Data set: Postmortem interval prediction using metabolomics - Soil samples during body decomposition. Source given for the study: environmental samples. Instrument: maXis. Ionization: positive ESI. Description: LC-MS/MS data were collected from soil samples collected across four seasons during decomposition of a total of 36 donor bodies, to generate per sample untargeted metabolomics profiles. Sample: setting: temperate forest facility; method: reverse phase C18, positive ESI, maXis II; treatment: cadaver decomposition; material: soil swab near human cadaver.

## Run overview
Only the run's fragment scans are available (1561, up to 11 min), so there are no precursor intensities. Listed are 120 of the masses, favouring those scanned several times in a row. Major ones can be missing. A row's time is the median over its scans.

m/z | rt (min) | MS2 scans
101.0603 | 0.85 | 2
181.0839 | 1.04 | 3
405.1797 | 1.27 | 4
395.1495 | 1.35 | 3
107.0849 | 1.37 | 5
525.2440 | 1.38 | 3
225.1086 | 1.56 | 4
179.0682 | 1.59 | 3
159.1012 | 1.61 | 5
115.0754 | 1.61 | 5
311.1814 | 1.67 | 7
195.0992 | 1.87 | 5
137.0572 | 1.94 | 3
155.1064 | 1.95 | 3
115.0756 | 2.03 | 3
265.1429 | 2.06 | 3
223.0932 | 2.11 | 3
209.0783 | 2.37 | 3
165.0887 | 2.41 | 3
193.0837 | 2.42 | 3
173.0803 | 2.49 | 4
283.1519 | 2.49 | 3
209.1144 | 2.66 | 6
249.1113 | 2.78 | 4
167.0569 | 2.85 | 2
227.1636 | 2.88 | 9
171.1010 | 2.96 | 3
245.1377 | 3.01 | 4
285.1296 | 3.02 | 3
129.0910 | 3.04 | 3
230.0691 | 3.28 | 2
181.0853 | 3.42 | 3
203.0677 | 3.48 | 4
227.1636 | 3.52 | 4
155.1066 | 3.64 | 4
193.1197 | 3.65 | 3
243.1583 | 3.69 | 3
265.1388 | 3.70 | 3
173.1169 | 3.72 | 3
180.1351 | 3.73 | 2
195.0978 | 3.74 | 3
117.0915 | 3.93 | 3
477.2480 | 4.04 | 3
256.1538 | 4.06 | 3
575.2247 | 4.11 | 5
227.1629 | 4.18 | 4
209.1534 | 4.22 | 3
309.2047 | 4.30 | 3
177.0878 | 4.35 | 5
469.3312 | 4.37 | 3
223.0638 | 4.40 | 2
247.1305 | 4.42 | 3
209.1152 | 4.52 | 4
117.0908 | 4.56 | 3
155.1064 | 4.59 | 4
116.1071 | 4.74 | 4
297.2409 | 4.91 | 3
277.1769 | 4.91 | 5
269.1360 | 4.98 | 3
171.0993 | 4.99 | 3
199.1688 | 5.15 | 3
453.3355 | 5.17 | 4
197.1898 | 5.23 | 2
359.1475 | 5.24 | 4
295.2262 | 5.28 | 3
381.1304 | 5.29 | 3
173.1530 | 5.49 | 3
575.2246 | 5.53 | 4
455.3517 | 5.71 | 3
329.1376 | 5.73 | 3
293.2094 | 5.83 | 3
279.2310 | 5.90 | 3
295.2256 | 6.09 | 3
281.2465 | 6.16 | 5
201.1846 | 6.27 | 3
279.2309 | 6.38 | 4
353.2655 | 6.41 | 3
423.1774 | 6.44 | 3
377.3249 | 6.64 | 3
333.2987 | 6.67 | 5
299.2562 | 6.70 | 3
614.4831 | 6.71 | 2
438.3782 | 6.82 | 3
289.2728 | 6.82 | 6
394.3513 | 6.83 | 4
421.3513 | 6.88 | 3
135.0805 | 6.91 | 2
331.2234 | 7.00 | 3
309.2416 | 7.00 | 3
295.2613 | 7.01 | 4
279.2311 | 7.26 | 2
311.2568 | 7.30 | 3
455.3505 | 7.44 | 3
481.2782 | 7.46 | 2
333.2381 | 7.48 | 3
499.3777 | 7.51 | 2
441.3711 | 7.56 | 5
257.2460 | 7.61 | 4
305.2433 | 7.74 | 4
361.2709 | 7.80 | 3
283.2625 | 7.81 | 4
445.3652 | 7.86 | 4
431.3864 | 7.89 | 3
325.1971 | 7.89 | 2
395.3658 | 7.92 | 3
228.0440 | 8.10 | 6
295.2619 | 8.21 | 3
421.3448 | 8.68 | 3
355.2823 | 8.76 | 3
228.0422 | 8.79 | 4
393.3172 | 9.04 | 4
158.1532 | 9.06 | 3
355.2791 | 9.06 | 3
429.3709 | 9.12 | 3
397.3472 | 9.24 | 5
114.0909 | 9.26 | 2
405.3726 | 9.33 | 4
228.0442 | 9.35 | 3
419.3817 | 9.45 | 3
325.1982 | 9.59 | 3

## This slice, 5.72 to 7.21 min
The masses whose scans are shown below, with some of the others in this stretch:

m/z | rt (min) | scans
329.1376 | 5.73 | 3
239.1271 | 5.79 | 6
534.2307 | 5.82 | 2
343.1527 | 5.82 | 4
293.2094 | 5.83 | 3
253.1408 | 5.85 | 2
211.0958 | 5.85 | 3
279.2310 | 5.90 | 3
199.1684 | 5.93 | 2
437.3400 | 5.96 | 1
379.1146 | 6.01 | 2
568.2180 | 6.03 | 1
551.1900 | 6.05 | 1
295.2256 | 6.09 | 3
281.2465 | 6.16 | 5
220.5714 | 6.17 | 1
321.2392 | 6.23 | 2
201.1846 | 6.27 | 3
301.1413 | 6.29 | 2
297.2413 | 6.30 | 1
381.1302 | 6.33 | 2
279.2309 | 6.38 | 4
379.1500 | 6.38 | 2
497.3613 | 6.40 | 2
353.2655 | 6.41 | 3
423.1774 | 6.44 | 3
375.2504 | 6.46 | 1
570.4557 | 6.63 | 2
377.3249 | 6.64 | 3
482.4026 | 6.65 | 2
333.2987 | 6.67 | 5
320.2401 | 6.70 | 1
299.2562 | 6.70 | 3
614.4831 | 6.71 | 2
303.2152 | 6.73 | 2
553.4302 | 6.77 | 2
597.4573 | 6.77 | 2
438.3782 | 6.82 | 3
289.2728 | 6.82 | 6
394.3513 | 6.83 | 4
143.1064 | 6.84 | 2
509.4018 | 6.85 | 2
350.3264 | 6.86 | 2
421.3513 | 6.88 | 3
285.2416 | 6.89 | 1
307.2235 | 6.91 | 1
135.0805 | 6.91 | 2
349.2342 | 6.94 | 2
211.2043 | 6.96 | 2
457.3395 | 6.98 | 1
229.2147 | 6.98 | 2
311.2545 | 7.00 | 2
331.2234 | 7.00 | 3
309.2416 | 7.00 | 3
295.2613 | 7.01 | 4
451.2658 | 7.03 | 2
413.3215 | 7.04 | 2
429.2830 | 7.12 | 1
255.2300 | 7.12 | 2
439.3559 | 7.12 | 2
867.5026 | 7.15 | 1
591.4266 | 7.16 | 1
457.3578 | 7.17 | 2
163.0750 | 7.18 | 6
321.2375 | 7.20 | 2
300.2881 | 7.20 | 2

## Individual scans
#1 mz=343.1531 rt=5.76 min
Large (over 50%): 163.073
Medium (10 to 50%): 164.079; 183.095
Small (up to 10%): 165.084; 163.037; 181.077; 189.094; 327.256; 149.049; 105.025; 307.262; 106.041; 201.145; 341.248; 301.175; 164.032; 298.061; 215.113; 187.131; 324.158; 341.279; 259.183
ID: Ion formula C20H23O5+; adduct and structure open. This scan alone may not settle the call. Some main peaks are unassigned, so the spectrum may be mixed.

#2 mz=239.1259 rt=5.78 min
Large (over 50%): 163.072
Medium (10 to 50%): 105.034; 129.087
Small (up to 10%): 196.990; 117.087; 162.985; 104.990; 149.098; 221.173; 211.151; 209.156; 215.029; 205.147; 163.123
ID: Ion formula C13H19O4+; adduct and structure open. This scan alone may not settle the call. Some main peaks are unassigned, so the spectrum may be mixed.

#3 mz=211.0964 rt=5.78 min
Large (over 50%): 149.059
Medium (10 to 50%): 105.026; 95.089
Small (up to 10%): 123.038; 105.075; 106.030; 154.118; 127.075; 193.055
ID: [M+H]+ of C11H14O4, probably 2-(2-Hydroxyethoxy)ethyl benzoate, O=C(OCCOCCO)c1ccccc1. Class: Benzene and substituted derivatives. This scan alone may not settle the call.
Possible structures for C11H14O4 [M+H]+ (probability):
  2-(2-Hydroxyethoxy)ethyl benzoate, O=C(OCCOCCO)c1ccccc1 0.77
  none of these 0.23
Assigned peaks:
  127.075 = C7H11O2+ (C4H4O2 lost)
  149.059 = C9H9O2+ (piece *CCOC(=O)c1ccccc1)

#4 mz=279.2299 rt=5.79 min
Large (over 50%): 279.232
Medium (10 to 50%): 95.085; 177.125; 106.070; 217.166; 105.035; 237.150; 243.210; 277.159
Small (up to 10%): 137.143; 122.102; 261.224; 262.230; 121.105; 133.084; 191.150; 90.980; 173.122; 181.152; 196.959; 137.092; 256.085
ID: Best ion formula, uncertain: C18H31O2+.

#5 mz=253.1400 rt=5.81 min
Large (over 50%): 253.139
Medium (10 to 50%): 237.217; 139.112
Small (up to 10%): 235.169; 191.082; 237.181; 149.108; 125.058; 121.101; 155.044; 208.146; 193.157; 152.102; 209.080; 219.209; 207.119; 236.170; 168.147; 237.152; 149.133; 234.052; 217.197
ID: Best ion formula, uncertain: C12H22NaO4+. This ion alone may not settle the call.

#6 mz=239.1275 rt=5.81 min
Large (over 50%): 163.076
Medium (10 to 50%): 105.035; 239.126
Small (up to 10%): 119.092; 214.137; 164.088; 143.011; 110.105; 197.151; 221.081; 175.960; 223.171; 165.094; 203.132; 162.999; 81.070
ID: Likely formula C13H18O4 ([M+H]+, ion C13H19O4+). Class: Benzene and substituted derivatives. This scan alone may not settle the call.
Assigned peaks:
  105.035 = C7H5O+ (C6H14O3 lost)
  163.076 = C10H11O2+ (C3H8O2 lost)
  239.126 = C13H19O4+ precursor

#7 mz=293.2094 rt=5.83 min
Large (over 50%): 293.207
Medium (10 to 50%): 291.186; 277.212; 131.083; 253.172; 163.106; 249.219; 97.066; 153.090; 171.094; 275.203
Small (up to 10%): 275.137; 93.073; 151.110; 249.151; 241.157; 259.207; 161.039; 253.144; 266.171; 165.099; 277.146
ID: Precursor loses CO2 to 249.219.

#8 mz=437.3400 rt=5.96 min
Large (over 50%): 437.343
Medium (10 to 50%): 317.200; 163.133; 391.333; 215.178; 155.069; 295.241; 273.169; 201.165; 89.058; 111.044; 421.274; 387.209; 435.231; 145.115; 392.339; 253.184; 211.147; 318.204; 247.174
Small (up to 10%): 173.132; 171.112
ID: Best ion formula, uncertain: C30H45O2+.

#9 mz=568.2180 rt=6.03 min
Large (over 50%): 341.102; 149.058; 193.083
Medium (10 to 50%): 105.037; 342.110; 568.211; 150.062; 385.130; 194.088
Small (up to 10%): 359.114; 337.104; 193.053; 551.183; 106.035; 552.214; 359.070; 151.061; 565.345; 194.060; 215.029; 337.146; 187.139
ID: Likely formula C30H30O10 ([M+NH4]+, ion C30H34NO10+).
Possible structures for C30H30O10 [M+NH4]+ (probability):
  O=C(OCCOCCOC(=O)c1ccccc1C(=O)OCCOCCOC(=O)c1ccccc1)c1ccccc1 (in silico) 0.15
  O=C(OCCOCCOC(=O)c1ccc(C(=O)OCCOCCOC(=O)c2ccccc2)cc1)c1ccccc1 (in silico) 0.04
  none of these 0.81
Assigned peaks:
  149.058 = C9H9O2+
  194.060 = C13H8NO+
  337.104 = C20H17O5+
  341.102 = C19H17O6+
  359.114 = C19H19O7+
  385.130 = C21H21O7+ (C9H13NO3 lost)
  568.211 = C30H34NO10+ precursor

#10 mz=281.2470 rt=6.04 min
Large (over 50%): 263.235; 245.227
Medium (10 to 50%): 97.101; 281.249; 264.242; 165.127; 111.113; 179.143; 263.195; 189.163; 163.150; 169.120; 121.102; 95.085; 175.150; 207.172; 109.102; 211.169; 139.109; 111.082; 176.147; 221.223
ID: Ion formula C18H33O2+; adduct and structure open.
Assigned peaks:
  95.085 = C7H11+ (C11H22O2 lost)
  97.101 = C7H13+ (C11H20O2 lost)
  109.102 = C8H13+ (C10H20O2 lost)
  111.082 = C7H11O+ (C11H22O lost)
  121.102 = C9H13+ (C9H20O2 lost)
  165.127 = C11H17O+ (C7H16O lost)
  179.143 = C12H19O+ (C6H14O lost)
  207.172 = C14H23O+ (C4H10O lost)
  211.169 = C13H23O2+ (C5H10 lost)
  245.227 = C18H29+ (2 H2O lost)
  263.235 = C18H31O+ (H2O lost)
  281.249 = C18H33O2+ precursor

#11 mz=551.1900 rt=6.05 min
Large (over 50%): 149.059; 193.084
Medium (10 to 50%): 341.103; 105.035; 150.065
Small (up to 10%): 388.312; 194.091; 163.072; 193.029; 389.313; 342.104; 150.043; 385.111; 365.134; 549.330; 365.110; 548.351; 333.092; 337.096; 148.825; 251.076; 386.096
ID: Elutes with scan 9, and the two masses fit one molecule, C30H30O10, as [M+NH4]+ there and [M+H]+ here. So this ion is probably C30H31O10+.
Possible structures for C30H30O10 [M+H]+ (probability):
  O=C(OCCOCCOC(=O)c1ccccc1C(=O)OCCOCCOC(=O)c1ccccc1)c1ccccc1 (in silico) 0.22
  none of these 0.78
Assigned peaks:
  105.035 = C7H5O+
  149.059 = C9H9O2+
  193.084 = C11H13O3+
  341.103 = C19H17O6+

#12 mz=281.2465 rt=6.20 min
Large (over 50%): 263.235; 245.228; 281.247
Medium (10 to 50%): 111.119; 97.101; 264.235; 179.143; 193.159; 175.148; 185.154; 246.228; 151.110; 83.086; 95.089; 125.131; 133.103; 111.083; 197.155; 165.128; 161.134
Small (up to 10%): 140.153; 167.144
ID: Ion formula C18H33O2+; adduct and structure open. Class: Fatty Acyls.
Assigned peaks:
  83.086 = C6H11+ (C12H22O2 lost)
  97.101 = C7H13+ (C11H20O2 lost)
  125.131 = C9H17+ (C9H16O2 lost)
  133.103 = C10H13+
  151.110 = C10H15O+ (C8H18O lost)
  165.128 = C11H17O+ (C7H16O lost)
  167.144 = C11H19O+ (C7H14O lost)
  179.143 = C12H19O+ (C6H14O lost)
  185.154 = C11H21O2+ (C7H12 lost)
  193.159 = C13H21O+ (C5H12O lost)
  197.155 = C12H21O2+ (C6H12 lost)
  245.228 = C18H29+ (2 H2O lost)
  263.235 = C18H31O+ (H2O lost)
  281.247 = C18H33O2+ precursor

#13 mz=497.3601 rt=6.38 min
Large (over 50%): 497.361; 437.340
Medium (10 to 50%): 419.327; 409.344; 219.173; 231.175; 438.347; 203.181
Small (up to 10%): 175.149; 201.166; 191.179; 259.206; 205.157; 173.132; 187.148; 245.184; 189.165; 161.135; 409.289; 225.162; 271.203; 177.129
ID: Best ion formula, uncertain: C32H49O4+.
Assigned peaks:
  173.132 = C13H17+
  175.149 = C13H19+
  177.129 = C12H17O+
  187.148 = C14H19+
  189.165 = C14H21+
  191.179 = C14H23+
  203.181 = C15H23+
  205.157 = C14H21O+
  219.173 = C15H23O+
  225.162 = C17H21+
  231.175 = C16H23O+
  259.206 = C18H27O+
  271.203 = C19H27O+
  409.289 = C31H37+
  409.344 = C29H45O+ (C3H4O3 lost)
  419.327 = C30H43O+ (C2H6O3 lost)
  437.340 = C30H45O2+ (C2H4O2 lost)
  497.361 = C32H49O4+ precursor

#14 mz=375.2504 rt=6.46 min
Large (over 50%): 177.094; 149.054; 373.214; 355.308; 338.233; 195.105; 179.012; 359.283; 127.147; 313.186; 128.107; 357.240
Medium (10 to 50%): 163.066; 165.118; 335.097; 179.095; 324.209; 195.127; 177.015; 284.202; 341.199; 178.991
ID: Precursor loses H2O to 357.240. By mass alone: 127.147 C9H19+.

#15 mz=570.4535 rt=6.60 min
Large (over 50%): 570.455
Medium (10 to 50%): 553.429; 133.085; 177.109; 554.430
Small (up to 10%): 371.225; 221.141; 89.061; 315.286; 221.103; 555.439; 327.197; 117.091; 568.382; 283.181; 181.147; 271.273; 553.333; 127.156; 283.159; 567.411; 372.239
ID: Likely formula C29H60O9 ([M+NH4]+, ion C29H64NO9+).
Possible structures for C29H60O9 [M+NH4]+ (probability):
  CCCCCCCCCCCCCOCCOCCOCCOCCOCCOCCOCCOCCO 0.33
  CC(C)CCCCCCCCCCOCCOCCOCCOCCOCCOCCOCCOCCO 0.07
  none of these 0.60
Assigned peaks:
  89.061 = C4H9O2+
  117.091 = C6H13O2+
  133.085 = C6H13O3+
  221.103 = C9H17O6+
  371.225 = C16H35O9+ (C13H29N lost)
  553.429 = C29H61O9+ (NH3 lost)
  570.455 = C29H64NO9+ precursor

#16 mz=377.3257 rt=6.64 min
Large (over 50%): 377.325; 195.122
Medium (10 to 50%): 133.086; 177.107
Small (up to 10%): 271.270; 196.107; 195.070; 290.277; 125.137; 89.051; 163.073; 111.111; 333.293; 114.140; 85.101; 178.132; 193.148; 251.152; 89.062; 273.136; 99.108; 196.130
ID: Likely formula C21H44O5 ([M+H]+, ion C21H45O5+). Class: Organooxygen compounds.
Possible structures for C21H44O5 [M+H]+ (probability):
  2-[2-[2-(2-tridecoxyethoxy)ethoxy]ethoxy]ethanol, CCCCCCCCCCCCCOCCOCCOCCOCCO 0.38
  1-[2-[2-[2-(2-hexoxyethoxy)ethoxy]ethoxy]ethoxy]heptane, CCCCCCCOCCOCCOCCOCCOCCCCCC 0.05
  1-[2-[2-[2-(2-pentoxyethoxy)ethoxy]ethoxy]ethoxy]octane, CCCCCCCCOCCOCCOCCOCCOCCCCC 0.04
  2-[2-[2-(2-tridecan-6-yloxyethoxy)ethoxy]ethoxy]ethanol, CCCCCCCC(CCCCC)OCCOCCOCCOCCO 0.03
  2-[2-[2-(2-tridecan-5-yloxyethoxy)ethoxy]ethoxy]ethanol, CCCCCCCCC(CCCC)OCCOCCOCCOCCO 0.03
  none of these 0.47
Assigned peaks:
  85.101 = C6H13+
  195.122 = C8H19O5+ (C13H26 lost)
  377.325 = C21H45O5+ precursor

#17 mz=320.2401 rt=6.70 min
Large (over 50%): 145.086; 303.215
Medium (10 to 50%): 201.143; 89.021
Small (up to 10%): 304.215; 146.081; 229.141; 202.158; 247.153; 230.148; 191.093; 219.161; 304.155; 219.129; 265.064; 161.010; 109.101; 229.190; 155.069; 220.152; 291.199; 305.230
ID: Likely formula C16H30O5 ([M+NH4]+, ion C16H34NO5+).
Assigned peaks:
  145.086 = C7H13O3+ (C9H21NO2 lost)
  202.158 = C14H20N+
  303.215 = C16H31O5+ (NH3 lost)
  304.215 = C15H30NO5+ (CH4 lost)

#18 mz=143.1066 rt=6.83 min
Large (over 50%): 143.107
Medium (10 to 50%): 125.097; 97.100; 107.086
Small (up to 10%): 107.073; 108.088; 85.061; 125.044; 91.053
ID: Likely formula C8H14O2 ([M+H]+, ion C8H15O2+).
Possible structures for C8H14O2 [M+H]+ (probability):
  gamma-Octanolactone, CCCCC1CCC(=O)O1 0.10
  CCCC1CCCC(=O)O1 0.08
  none of these 0.82
Assigned peaks:
  91.053 = C7H7+
  97.100 = C7H13+ (CH2O2 lost)
  107.086 = C8H11+ (2 H2O lost)
  125.097 = C8H13O+ (H2O lost)
  143.107 = C8H15O2+ precursor

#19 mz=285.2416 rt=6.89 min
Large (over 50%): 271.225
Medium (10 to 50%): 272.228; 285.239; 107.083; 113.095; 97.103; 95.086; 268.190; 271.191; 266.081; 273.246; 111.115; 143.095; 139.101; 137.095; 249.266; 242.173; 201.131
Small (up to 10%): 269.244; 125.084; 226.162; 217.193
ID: Best ion formula, uncertain: C17H33O3+.

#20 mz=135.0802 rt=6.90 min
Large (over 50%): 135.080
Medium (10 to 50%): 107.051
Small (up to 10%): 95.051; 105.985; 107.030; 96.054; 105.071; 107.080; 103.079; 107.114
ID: Precursor loses CH2O to 105.071.

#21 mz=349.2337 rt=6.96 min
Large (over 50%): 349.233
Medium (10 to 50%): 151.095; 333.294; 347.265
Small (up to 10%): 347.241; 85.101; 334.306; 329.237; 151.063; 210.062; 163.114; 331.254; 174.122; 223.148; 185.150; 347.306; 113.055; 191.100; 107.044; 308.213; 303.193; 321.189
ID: Precursor loses C2H6O to 303.193. By mass alone: 85.101 C6H13+.

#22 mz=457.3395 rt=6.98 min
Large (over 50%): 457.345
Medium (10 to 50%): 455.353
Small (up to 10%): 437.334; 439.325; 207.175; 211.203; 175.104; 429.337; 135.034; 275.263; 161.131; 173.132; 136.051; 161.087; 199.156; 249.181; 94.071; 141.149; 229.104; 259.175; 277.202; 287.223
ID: Precursor loses HF to 437.334.

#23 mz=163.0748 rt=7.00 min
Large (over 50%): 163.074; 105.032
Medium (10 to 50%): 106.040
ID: Ion formula C10H11O2+; adduct and structure open.
Possible structures for C10H10O2 [M+H]+ (probability):
  Benzoylacetone, CC(=O)CC(=O)c1ccccc1 0.31
  Allyl benzoate, C=CCOC(=O)c1ccccc1 0.14
  none of these 0.55
Assigned peaks:
  105.032 = C7H5O+ (C3H6O lost)
  163.074 = C10H11O2+ precursor

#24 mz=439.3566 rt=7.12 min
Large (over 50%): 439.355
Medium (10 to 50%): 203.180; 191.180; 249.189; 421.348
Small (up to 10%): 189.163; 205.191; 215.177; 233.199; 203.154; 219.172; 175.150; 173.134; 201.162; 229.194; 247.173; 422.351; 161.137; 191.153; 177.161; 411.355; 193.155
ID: Ion formula C30H47O2+; adduct and structure open.
Assigned peaks:
  173.134 = C13H17+
  175.150 = C13H19+
  189.163 = C14H21+
  191.180 = C14H23+
  201.162 = C15H21+
  203.180 = C15H23+
  215.177 = C16H23+
  219.172 = C15H23O+
  229.194 = C17H25+
  421.348 = C30H45O+ (H2O lost)
  439.355 = C30H47O2+ precursor

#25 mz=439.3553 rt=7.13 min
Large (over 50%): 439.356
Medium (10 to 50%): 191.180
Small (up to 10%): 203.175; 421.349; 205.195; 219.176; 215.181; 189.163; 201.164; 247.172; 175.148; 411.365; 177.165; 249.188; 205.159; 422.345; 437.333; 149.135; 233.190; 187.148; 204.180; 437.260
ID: Ion formula C30H47O2+; adduct and structure open. Class: Prenol lipids.
Possible structures for C30H48O3 [M+H-H2O]+ (probability):
  Dulcioic acid, CC1C(C(=O)O)CCC2(C)CCC3(C)C(=CCC4C5(C)CCC(O)C(C)(C)C5CCC43C)C12 0.09
  CC1CCC(C(=O)O)C2(C)CCC3(C)C(=CCC4C5(C)CCC(O)C(C)(C)C5CCC43C)C12 0.08
  Maprounic acid b805169k075, CC1CCC2(C)CCC3(C)C(=CCC4C5(C)CCC(O)C(C)(C)C5CCC43C)C2C1C(=O)O 0.05
  Ursolic acid (Malol), CC1CC(C(=O)O)C2CCC3(C)C(=CCC4C5(C)CCC(O)C(C)(C)C5CCC43C)C2C1C 0.04
  CC(C)C1CCC2C3=CCC4C5(C)CCC(O)C(C)(C)C5CCC4(C)C3(C)CCC21C(=O)O 0.04
  none of these 0.70
Assigned peaks:
  175.148 = C13H19+
  177.165 = C13H21+
  187.148 = C14H19+
  189.163 = C14H21+
  191.180 = C14H23+
  201.164 = C15H21+
  205.159 = C14H21O+
  205.195 = C15H25+
  215.181 = C16H23+
  219.176 = C15H23O+
  233.190 = C16H25O+
  411.365 = C29H47O+ (CO lost)
  421.349 = C30H45O+ (H2O lost)
  439.356 = C30H47O2+ precursor

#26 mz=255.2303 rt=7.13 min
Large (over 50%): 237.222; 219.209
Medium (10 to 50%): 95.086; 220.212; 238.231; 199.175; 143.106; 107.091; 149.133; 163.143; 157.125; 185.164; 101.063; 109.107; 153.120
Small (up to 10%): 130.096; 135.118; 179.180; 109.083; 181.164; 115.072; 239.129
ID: Ion formula C16H31O2+; adduct and structure open.
Assigned peaks:
  95.086 = C7H11+ (C9H20O2 lost)
  135.118 = C10H15+
  143.106 = C8H15O2+ (C8H16 lost)
  179.180 = C13H23+ (C3H8O2 lost)
  219.209 = C16H27+ (2 H2O lost)
  237.222 = C16H29O+ (H2O lost)

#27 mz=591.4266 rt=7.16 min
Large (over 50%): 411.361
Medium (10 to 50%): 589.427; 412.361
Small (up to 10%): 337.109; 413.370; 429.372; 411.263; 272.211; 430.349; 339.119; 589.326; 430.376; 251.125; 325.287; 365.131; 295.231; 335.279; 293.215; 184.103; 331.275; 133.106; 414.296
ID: Likely formula C35H58O7 ([M+H]+, ion C35H59O7+).
Possible structures for C35H58O7 [M+H]+ (probability):
  CCC(CCC(C)C1CCC2C3C(=O)C=C4CC(OC5OC(CO)C(O)C(O)C5O)CCC4(C)C3CCC12C)C(C)C 0.47
  none of these 0.53
Assigned peaks:
  411.361 = C29H47O+ (C6H12O6 lost)
  429.372 = C29H49O2+ (C6H10O5 lost)

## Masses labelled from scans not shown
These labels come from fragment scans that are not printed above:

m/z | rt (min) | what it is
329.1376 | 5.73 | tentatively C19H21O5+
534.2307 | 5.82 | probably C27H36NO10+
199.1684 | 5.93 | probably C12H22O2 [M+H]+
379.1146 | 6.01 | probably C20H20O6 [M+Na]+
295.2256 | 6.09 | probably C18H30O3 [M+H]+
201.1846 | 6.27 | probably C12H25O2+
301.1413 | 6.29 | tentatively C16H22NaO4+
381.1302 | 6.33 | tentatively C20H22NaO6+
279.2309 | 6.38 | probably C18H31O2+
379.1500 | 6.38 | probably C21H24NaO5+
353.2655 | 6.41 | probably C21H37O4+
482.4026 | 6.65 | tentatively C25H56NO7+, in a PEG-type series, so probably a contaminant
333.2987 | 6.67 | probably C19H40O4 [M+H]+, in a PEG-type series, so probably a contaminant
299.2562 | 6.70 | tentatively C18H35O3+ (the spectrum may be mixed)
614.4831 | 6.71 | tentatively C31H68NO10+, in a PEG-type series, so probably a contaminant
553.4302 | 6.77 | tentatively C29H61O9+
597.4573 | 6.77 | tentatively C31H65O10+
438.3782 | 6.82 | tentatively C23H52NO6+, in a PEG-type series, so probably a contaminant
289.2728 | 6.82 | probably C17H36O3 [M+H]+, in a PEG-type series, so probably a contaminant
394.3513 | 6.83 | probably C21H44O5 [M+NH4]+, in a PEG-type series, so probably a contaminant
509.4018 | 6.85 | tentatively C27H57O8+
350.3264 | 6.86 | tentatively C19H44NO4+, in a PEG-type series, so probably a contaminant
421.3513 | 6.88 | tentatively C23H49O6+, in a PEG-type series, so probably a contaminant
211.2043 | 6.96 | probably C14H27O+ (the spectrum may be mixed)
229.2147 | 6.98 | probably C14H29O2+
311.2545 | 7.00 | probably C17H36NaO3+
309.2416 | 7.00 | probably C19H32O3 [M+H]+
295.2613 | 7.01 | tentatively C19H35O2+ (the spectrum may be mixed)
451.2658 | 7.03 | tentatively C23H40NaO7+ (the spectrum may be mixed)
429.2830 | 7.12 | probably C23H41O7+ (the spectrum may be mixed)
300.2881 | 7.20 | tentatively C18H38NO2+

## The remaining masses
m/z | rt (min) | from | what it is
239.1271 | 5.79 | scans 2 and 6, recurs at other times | probably C13H18O4 [M+H]+ (perhaps background, or a peak's tail)
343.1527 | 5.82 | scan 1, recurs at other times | probably C20H23O5+ (the spectrum may be mixed) (perhaps background, or a peak's tail)
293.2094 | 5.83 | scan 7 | unknown
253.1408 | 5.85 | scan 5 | tentatively C12H22NaO4+
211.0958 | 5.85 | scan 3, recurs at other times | likely 2-(2-Hydroxyethoxy)ethyl benzoate, C11H14O4 [M+H]+, usually a lab contaminant (perhaps background, or a peak's tail)
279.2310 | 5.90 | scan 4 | tentatively C18H31O2+
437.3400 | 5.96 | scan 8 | tentatively C30H45O2+
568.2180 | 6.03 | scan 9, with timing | probably [M+NH4]+ of the molecule that gives 551.1900 (C30H30O10)
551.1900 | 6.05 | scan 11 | probably C30H30O10 [M+H]+
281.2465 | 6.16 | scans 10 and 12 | C18H33O2+
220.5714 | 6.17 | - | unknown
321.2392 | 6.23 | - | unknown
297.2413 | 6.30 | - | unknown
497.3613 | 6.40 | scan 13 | tentatively C32H49O4+
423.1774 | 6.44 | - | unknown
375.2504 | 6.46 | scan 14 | unknown
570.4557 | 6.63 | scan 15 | probably C29H60O9 [M+NH4]+, in a PEG-type series, so probably a contaminant
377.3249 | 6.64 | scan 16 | probably C21H44O5 [M+H]+, in a PEG-type series, so probably a contaminant
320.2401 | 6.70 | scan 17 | probably C16H30O5 [M+NH4]+
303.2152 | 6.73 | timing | probably [M+H]+ of the molecule that gives 320.2401 (C16H30O5)
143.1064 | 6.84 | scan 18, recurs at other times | probably C8H14O2 [M+H]+ (perhaps background, or a peak's tail)
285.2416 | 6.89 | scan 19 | tentatively C17H33O3+
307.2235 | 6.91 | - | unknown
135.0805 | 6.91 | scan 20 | unknown
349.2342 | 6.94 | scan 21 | unknown
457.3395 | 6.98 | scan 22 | unknown
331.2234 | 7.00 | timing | probably [M+Na]+ of the molecule that gives 309.2416 (C19H32O3)
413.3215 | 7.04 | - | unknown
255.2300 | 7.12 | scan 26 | C16H31O2+
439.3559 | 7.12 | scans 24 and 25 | C30H47O2+
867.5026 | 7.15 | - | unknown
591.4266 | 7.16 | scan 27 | probably C35H58O7 [M+H]+
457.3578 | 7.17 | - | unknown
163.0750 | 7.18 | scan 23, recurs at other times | C10H11O2+ (perhaps background, or a peak's tail)
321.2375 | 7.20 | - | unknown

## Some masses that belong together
- At 6.05 min, 2 masses probably come from one molecule, C30H30O10: 551.1900 [M+H]+ and 568.2180 [M+NH4]+.
- At 6.70 min, 2 masses probably come from one molecule, C16H30O5: 320.2401 [M+NH4]+ and 303.2152 [M+H]+.
- At 7.00 min, 2 masses probably come from one molecule, C19H32O3: 309.2416 [M+H]+ and 331.2234 [M+Na]+.